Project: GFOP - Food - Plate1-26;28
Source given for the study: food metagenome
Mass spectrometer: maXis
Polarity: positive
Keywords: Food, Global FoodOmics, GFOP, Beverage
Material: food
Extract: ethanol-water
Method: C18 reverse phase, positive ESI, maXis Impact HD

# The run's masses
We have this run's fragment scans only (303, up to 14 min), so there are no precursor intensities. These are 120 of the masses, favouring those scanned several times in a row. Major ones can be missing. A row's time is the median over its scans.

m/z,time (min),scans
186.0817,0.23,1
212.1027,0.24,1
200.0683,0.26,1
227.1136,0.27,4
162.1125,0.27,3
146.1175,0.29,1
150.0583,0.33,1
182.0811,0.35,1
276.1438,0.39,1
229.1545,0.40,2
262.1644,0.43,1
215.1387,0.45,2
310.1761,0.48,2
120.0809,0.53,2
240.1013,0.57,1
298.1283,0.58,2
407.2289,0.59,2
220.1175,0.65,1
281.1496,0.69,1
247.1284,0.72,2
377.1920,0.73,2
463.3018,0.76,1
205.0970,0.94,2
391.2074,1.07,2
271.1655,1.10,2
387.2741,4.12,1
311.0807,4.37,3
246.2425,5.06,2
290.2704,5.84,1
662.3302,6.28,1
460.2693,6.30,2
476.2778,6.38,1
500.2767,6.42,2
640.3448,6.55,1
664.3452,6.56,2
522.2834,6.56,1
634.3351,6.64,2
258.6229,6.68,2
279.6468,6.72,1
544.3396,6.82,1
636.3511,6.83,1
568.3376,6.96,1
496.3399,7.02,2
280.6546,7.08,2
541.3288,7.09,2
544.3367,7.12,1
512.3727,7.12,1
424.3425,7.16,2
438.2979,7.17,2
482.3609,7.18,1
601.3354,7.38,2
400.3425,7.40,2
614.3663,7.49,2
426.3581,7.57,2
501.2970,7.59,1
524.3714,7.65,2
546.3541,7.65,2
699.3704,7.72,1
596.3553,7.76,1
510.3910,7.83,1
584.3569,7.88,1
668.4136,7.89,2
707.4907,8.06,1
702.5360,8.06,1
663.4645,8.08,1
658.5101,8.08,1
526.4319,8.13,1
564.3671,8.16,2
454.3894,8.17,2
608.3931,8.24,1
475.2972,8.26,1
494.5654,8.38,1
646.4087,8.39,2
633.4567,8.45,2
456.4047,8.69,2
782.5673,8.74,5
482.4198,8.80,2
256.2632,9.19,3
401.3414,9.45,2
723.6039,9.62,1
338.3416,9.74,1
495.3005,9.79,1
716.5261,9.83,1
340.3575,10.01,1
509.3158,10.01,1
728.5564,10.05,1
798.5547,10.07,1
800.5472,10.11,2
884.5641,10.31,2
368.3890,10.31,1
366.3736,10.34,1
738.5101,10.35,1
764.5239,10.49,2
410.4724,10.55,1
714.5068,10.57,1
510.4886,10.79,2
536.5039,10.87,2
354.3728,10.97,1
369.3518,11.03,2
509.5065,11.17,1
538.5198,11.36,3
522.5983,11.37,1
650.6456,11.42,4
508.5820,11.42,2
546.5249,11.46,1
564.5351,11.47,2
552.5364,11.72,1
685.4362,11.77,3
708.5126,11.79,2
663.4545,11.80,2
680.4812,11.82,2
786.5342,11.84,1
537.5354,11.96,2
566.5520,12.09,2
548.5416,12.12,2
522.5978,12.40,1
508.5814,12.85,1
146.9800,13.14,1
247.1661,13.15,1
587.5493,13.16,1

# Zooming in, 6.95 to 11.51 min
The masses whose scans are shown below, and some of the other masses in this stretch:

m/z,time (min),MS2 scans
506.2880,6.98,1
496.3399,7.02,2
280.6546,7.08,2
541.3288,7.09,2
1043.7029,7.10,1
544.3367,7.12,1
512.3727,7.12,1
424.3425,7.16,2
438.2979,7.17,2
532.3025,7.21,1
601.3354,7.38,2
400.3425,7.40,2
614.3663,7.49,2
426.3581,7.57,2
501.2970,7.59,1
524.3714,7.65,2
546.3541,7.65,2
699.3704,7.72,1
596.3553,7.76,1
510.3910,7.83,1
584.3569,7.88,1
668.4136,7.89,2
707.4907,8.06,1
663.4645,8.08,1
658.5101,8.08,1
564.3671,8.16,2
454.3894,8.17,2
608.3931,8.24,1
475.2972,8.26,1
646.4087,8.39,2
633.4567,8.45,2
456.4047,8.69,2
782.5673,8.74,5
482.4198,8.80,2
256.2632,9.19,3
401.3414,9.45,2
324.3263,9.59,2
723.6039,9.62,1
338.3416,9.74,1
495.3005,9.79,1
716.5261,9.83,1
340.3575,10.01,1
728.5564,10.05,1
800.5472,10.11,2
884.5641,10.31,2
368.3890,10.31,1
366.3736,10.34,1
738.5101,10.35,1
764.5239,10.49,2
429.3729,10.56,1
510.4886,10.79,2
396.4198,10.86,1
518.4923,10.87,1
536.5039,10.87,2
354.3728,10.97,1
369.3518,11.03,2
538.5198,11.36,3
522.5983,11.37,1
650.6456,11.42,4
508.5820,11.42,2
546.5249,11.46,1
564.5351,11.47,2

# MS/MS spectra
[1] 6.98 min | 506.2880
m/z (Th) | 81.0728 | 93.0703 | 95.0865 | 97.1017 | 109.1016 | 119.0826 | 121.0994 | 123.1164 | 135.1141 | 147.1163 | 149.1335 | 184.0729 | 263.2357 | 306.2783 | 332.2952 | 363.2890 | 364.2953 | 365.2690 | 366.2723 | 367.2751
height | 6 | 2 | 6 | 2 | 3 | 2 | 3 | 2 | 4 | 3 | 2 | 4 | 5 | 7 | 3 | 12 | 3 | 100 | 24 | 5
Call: Ion formula C24H45NO8P+; adduct and structure open. (p = 0.93).
Peaks:
365.2690 C22H37O4+
363.2890 C23H39O3+
95.0865 C7H11+

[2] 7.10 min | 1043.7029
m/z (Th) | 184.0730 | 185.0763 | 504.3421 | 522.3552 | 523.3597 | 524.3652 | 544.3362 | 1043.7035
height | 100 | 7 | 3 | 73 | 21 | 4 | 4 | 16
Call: Ion formula C52H105N2O14P2+; adduct and structure open. (p = 0.90).
Peaks:
1043.7035 precursor
184.0730 C5H15NO4P+

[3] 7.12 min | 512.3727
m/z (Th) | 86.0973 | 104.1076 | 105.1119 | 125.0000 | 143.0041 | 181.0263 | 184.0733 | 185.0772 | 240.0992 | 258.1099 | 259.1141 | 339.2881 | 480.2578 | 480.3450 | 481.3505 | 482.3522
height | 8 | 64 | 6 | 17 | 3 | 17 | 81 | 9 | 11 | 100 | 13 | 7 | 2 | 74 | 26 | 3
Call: C25H55NO7P+; most likely C25H54NO7P as [M+H]+. No structure assigned. (p = 0.99). Class: Glycerophospholipids.
Peaks:
480.3450 C24H51NO6P+ (CH4O lost)
258.1099 C8H21NO6P+
240.0992 C8H19NO5P+
184.0733 C5H15NO4P+
181.0263 C5H10O5P+
125.0000 C2H6O4P+
104.1076 C5H14NO+
86.0973 C5H12N+
Candidates for C25H54NO7P [M+H]+, with the chance of each:
1-O-(2-methoxyhexadecyl)-glycerol-3-phosphocholine, CCCCCCCCCCCCCCC(COCC(O)COP(=O)([O-])OCC[N+](C)(C)C)OC, p=23%
CCCCCCCCCCCCCCCC(OC)OCC(O)COP(=O)([O-])OCC[N+](C)(C)C (in silico), p=13%
other, p=64%

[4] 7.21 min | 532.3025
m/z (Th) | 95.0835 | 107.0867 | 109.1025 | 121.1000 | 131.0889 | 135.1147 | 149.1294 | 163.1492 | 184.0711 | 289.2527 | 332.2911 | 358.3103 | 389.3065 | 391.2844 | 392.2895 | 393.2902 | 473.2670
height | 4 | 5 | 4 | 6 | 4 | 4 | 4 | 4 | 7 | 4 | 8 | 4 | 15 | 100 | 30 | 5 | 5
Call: Ion formula C26H47NO8P+; adduct and structure open. (p = 0.92).
Peaks:
473.2670 C24H42O7P+ (C2H5NO lost)
391.2844 C24H39O4+
389.3065 C25H41O3+
163.1492 C12H19+
107.0867 C8H11+

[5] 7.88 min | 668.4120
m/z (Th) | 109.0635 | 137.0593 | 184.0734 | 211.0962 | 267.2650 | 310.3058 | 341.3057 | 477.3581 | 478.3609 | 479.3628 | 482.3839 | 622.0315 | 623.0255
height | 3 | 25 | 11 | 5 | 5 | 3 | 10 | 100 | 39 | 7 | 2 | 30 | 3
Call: Ranked ion formulas (unconfirmed): C34H58N3O10+ 0.09. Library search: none.

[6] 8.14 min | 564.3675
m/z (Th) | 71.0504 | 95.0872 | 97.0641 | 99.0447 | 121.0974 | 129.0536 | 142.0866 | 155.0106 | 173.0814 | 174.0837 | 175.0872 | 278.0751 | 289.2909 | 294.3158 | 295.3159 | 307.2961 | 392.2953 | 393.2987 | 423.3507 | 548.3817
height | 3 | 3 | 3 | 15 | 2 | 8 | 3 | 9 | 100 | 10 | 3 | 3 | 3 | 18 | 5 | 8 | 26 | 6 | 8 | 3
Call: By mass alone: 173.0814 C8H13O4+, 99.0447 C5H7O2+. Formula: undetermined. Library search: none.

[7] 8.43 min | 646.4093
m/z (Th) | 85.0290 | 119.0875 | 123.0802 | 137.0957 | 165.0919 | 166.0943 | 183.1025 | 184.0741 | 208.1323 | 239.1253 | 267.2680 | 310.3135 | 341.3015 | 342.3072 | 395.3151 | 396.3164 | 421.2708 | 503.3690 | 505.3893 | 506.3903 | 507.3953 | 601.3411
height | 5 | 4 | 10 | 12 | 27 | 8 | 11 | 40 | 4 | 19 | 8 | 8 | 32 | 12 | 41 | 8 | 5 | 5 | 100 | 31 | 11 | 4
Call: Best ion formula, uncertain: C33H61NO9P+. (p = 0.77).
Peaks:
505.3893 C31H53O5+
421.2708 C21H42O6P+
395.3151 C24H43O4+
267.2680 C18H35O+
184.0741 C5H15NO4P+
183.1025 C10H15O3+
165.0919 C10H13O2+
137.0957 C9H13O+
123.0802 C8H11O+
85.0290 C4H5O2+

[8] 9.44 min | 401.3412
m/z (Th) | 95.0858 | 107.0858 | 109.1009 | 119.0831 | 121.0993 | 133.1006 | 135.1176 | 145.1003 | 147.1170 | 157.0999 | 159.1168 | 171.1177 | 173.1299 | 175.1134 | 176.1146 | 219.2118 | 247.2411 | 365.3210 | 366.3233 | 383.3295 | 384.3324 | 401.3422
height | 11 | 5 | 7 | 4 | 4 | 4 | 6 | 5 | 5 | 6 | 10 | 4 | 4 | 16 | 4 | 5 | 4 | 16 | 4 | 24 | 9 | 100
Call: Ion formula C27H45O2+; adduct and structure open.

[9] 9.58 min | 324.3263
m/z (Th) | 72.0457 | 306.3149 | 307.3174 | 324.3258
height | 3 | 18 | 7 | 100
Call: C21H42NO+; most likely C21H41NO as [M+H]+. No structure assigned. (p = 0.76).
Peaks:
324.3258 precursor
306.3149 C21H40N+ (H2O lost)

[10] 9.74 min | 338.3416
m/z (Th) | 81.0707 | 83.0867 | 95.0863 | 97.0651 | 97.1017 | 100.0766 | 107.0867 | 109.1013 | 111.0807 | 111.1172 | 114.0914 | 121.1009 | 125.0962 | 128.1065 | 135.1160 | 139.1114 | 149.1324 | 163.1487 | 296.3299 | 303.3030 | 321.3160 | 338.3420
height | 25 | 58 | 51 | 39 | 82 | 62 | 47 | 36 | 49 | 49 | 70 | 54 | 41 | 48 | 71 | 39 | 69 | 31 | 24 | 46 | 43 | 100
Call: A weak lead: FA 22:1 amide, C22H43NO, [M+H]+. (p = 0.50).
Peaks:
338.3420 precursor
321.3160 C22H41O+ (NH3 lost)
163.1487 C12H19+
149.1324 C11H17+
139.1114 C9H15O+
128.1065 C7H14NO+
125.0962 C8H13O+
121.1009 C9H13+
114.0914 C6H12NO+
111.1172 C8H15+
111.0807 C7H11O+
109.1013 C8H13+
107.0867 C8H11+
100.0766 C5H10NO+
97.1017 C7H13+
97.0651 C6H9O+
95.0863 C7H11+
83.0867 C6H11+
81.0707 C6H9+

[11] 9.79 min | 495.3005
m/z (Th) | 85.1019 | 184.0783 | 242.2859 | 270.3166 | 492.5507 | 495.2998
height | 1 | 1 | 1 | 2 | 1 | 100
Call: Ion formula C29H45NaO3P+; adduct and structure open. This ion alone may not settle the call.

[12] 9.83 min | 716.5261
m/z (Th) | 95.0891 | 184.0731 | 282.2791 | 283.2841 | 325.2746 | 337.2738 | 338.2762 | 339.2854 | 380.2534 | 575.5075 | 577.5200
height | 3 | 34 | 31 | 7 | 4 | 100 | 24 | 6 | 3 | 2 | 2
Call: [M+H]+ of C39H74NO8P; a weak lead is CCCCCC=CCC=CCCCCCCCC(=O)OCC(O)COP(=O)(O)OCCNC(=O)CCCCCCCCCCCCCCC or something close to it. (p = 0.62). Class: Glycerophospholipids.
Peaks:
337.2738 C21H37O3+
282.2791 C18H36NO+
184.0731 C5H15NO4P+

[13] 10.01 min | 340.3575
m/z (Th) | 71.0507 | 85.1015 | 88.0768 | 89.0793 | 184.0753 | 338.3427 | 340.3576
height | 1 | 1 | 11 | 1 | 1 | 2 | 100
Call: Ion formula C22H46NO+; adduct and structure open. This scan alone may not settle the call. (p = 0.96).
Peaks:
340.3576 precursor
88.0768 C4H10NO+
85.1015 C6H13+
Candidates for C22H45NO [M+H]+, with the chance of each:
Docosanamide, CCCCCCCCCCCCCCCCCCCCCC(N)=O, p=10%
other, p=90%

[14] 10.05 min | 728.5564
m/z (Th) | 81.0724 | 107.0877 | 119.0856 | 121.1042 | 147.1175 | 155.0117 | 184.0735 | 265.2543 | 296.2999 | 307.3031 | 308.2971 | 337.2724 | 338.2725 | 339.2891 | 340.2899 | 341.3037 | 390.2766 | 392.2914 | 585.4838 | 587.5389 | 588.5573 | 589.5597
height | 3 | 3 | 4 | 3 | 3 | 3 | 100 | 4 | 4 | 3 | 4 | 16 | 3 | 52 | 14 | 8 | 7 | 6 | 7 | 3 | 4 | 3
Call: Ion formula C41H79NO7P+; adduct and structure open. (p = 1.00).
Peaks:
390.2766 C20H41NO4P+
339.2891 C21H39O3+
184.0735 C5H15NO4P+

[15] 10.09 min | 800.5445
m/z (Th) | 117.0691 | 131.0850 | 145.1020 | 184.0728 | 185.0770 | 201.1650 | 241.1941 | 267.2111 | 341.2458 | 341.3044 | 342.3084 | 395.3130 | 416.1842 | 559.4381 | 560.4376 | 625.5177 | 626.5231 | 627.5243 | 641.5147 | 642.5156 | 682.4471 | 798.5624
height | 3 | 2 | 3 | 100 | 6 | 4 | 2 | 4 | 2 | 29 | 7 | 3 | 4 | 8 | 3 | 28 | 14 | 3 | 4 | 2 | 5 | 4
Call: Best ion formula, uncertain: C43H79NO10P+. (p = 0.59).
Peaks:
682.4471 C37H65NO8P+
559.4381 C35H59O5+
341.3044 C21H41O3+
184.0728 C5H15NO4P+

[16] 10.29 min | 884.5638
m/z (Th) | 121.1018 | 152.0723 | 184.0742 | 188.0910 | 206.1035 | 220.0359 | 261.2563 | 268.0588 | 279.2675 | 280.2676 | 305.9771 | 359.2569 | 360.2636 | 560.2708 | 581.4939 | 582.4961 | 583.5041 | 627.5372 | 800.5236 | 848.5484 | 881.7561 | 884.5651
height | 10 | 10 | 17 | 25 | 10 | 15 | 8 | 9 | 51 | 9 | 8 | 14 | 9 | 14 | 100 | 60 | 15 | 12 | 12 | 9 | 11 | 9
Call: C47H83NO12P+; most likely C47H82NO12P as [M+H]+. No structure assigned.

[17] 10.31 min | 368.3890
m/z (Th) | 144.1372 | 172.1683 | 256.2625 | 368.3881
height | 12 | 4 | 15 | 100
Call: Ion formula C24H50NO+; adduct and structure open. This scan alone may not settle the call.

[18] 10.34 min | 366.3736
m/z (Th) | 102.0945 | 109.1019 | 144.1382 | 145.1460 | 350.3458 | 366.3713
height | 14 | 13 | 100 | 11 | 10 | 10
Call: Ion formula C24H48NO+; adduct and structure open. This scan alone may not settle the call. (p = 0.92).
Peaks:
366.3713 precursor
144.1382 C8H18NO+
109.1019 C8H13+

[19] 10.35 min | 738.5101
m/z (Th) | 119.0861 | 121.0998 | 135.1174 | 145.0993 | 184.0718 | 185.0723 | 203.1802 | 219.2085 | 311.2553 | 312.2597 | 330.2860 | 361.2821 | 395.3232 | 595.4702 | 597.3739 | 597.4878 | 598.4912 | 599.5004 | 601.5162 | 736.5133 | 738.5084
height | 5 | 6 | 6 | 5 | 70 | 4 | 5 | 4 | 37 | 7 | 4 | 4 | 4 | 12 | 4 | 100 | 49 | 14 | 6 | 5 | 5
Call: Ion formula C41H73NO8P+; adduct and structure open. This scan alone may not settle the call.

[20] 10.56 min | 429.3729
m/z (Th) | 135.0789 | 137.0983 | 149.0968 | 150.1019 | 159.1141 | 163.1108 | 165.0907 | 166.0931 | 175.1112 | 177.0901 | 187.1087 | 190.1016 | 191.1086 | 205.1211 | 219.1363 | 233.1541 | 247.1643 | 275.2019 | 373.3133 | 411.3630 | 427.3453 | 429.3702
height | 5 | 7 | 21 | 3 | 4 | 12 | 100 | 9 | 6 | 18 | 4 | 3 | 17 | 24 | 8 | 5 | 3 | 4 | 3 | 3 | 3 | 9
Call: Ion formula C29H49O2+; adduct and structure open. This scan alone may not settle the call. (p = 0.94).
Peaks:
429.3702 precursor
275.2019 C18H27O2+
233.1541 C15H21O2+
175.1112 C12H15O+
165.0907 C10H13O2+
149.0968 C10H13O+

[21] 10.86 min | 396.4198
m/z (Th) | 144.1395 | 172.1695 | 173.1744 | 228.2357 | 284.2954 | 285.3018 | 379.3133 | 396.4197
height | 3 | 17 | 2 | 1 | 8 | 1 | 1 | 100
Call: [M+H]+ of C26H53NO; a weak lead is N-octyloctadecanamide, CCCCCCCCCCCCCCCCCC(=O)NCCCCCCCC or something close to it. (p = 0.52).
Peaks:
396.4197 precursor
284.2954 C18H38NO+
172.1695 C10H22NO+
144.1395 C8H18NO+
Candidates for C26H53NO [M+H]+, with the chance of each:
N-octyloctadecanamide, CCCCCCCCCCCCCCCCCC(=O)NCCCCCCCC, p=13%
N-hexadecyldecanamide, CCCCCCCCCCCCCCCCNC(=O)CCCCCCCCC, p=12%
16-methyl-N-octylheptadecanamide, CCCCCCCCNC(=O)CCCCCCCCCCCCCCC(C)C, p=7%
N,N-dioctyldecanamide, CCCCCCCCCC(=O)N(CCCCCCCC)CCCCCCCC, p=4%
other, p=64%

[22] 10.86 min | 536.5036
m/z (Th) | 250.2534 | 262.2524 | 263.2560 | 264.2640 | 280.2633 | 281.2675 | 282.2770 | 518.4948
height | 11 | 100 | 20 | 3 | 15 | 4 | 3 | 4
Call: A weak lead: Cer 34:2;O2, C34H65NO3, [M+H]+. (p = 0.54).
Peaks:
518.4948 C34H64NO2+ (H2O lost)
280.2633 C18H34NO+
262.2524 C18H32N+
250.2534 C17H32N+

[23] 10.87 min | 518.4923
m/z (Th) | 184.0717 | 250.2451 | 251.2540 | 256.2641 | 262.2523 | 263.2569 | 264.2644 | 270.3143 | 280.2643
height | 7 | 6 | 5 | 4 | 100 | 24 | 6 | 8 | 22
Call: Comes out with scan 22, and together they fit one molecule, C34H65NO3, as [M+H]+ there and [M+H-H2O]+ here. A weak lead: Cer 34:2;O2, C34H65NO3, [M+H-H2O]+. This ion alone may not settle the call. (p = 0.57).
Peaks:
280.2643 C18H34NO+
262.2523 C18H32N+

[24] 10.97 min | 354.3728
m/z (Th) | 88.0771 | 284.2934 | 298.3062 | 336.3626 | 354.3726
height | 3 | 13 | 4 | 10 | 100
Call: Best ion formula, uncertain: C23H48NO+.

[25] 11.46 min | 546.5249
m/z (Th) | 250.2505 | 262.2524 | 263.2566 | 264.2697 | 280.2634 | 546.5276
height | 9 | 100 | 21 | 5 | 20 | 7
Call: A weak lead: Cer 36:2;O2, C36H69NO3, [M+H-H2O]+. (p = 0.63).
Peaks:
546.5276 precursor
280.2634 C18H34NO+
264.2697 C18H34N+
262.2524 C18H32N+

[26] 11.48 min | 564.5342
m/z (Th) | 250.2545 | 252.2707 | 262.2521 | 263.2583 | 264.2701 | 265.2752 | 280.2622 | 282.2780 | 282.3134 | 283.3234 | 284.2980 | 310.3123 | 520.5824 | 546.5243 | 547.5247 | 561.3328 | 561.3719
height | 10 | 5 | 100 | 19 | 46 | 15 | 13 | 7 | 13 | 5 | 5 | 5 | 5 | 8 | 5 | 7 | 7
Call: Comes out with scan 25, and together they fit one molecule, C36H69NO3, as [M+H-H2O]+ there and [M+H]+ here. Level 3: Cer 36:2;O2 | C36H69NO3 | [M+H]+. Only the total of carbons and double bonds is known.
Peaks:
546.5243 C36H68NO2+ (H2O lost)
264.2701 C18H34N+

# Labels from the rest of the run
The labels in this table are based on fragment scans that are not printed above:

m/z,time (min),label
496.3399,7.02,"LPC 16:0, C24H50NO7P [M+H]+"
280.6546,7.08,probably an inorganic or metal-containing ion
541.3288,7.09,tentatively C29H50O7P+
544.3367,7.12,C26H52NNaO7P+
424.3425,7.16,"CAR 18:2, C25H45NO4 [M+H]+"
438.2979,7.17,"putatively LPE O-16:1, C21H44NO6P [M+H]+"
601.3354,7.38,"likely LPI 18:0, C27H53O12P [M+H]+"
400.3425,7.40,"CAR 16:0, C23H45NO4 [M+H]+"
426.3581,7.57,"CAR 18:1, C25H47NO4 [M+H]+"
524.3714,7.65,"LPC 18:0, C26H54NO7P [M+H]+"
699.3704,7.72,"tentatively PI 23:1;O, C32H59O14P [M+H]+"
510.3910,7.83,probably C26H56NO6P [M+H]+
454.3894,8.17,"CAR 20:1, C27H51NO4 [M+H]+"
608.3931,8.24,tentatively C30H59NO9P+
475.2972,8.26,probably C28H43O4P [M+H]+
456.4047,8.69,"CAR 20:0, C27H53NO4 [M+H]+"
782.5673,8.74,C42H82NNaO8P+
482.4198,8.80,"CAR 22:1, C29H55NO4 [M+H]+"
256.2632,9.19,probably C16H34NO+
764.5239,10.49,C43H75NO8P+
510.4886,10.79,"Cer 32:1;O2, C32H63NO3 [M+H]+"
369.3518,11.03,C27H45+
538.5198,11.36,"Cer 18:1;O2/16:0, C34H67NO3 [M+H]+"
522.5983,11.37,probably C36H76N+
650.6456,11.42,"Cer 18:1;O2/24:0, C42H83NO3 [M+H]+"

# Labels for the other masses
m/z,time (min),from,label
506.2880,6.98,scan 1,C24H45NO8P+
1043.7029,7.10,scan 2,C52H105N2O14P2+
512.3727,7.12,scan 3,probably C25H54NO7P [M+H]+
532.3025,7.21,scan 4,C26H47NO8P+
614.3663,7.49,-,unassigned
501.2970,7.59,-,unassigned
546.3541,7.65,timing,probably [M+Na]+ of the molecule that gives 524.3714 (LPC 18:0)
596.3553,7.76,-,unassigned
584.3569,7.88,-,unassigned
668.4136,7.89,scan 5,unassigned
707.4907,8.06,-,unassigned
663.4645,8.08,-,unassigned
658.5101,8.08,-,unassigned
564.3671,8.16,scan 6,unassigned
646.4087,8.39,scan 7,tentatively C33H61NO9P+
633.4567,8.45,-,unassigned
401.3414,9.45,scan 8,probably C27H45O2+
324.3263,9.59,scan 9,probably C21H41NO [M+H]+
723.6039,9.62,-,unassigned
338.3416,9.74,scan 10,"tentatively FA 22:1 amide, C22H43NO [M+H]+, usually a lab contaminant"
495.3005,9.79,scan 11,probably C29H45NaO3P+
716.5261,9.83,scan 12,"tentatively CCCCCC=CCC=CCCCCCCCC(=O)OCC(O)COP(=O)(O)OCCNC(=O)CCCCCCCCCCCCCCC or an isomer, C39H74NO8P [M+H]+"
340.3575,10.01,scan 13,probably C22H46NO+
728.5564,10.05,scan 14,C41H79NO7P+
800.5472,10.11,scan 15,tentatively C43H79NO10P+
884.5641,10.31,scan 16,probably C47H82NO12P [M+H]+
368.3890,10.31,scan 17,probably C24H50NO+
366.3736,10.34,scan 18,probably C24H48NO+
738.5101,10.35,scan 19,probably C41H73NO8P+
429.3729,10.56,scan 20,probably C29H49O2+
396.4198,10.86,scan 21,"tentatively N-octyloctadecanamide or an isomer, C26H53NO [M+H]+, usually a lab contaminant"
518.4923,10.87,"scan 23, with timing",probably [M+H-H2O]+ of the molecule that gives 536.5039 (tentatively Cer 34:2;O2)
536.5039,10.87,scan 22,"tentatively Cer 34:2;O2, C34H65NO3 [M+H]+"
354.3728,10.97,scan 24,tentatively C23H48NO+
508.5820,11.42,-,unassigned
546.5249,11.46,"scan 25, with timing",probably [M+H-H2O]+ of the molecule that gives 564.5351 (Cer 36:2;O2)
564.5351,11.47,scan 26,"Cer 36:2;O2, C36H69NO3 [M+H]+"

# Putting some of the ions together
- At 7.65 min, 2 masses probably come from one molecule, LPC 18:0 (C26H54NO7P): 524.3714 [M+H]+ and 546.3541 [M+Na]+.
- At 10.87 min, 2 masses probably come from one molecule, tentatively Cer 34:2;O2 (C34H65NO3): 536.5039 [M+H]+ and 518.4923 [M+H-H2O]+.
- At 11.47 min, 2 masses probably come from one molecule, Cer 36:2;O2 (C36H69NO3): 564.5351 [M+H]+ and 546.5249 [M+H-H2O]+.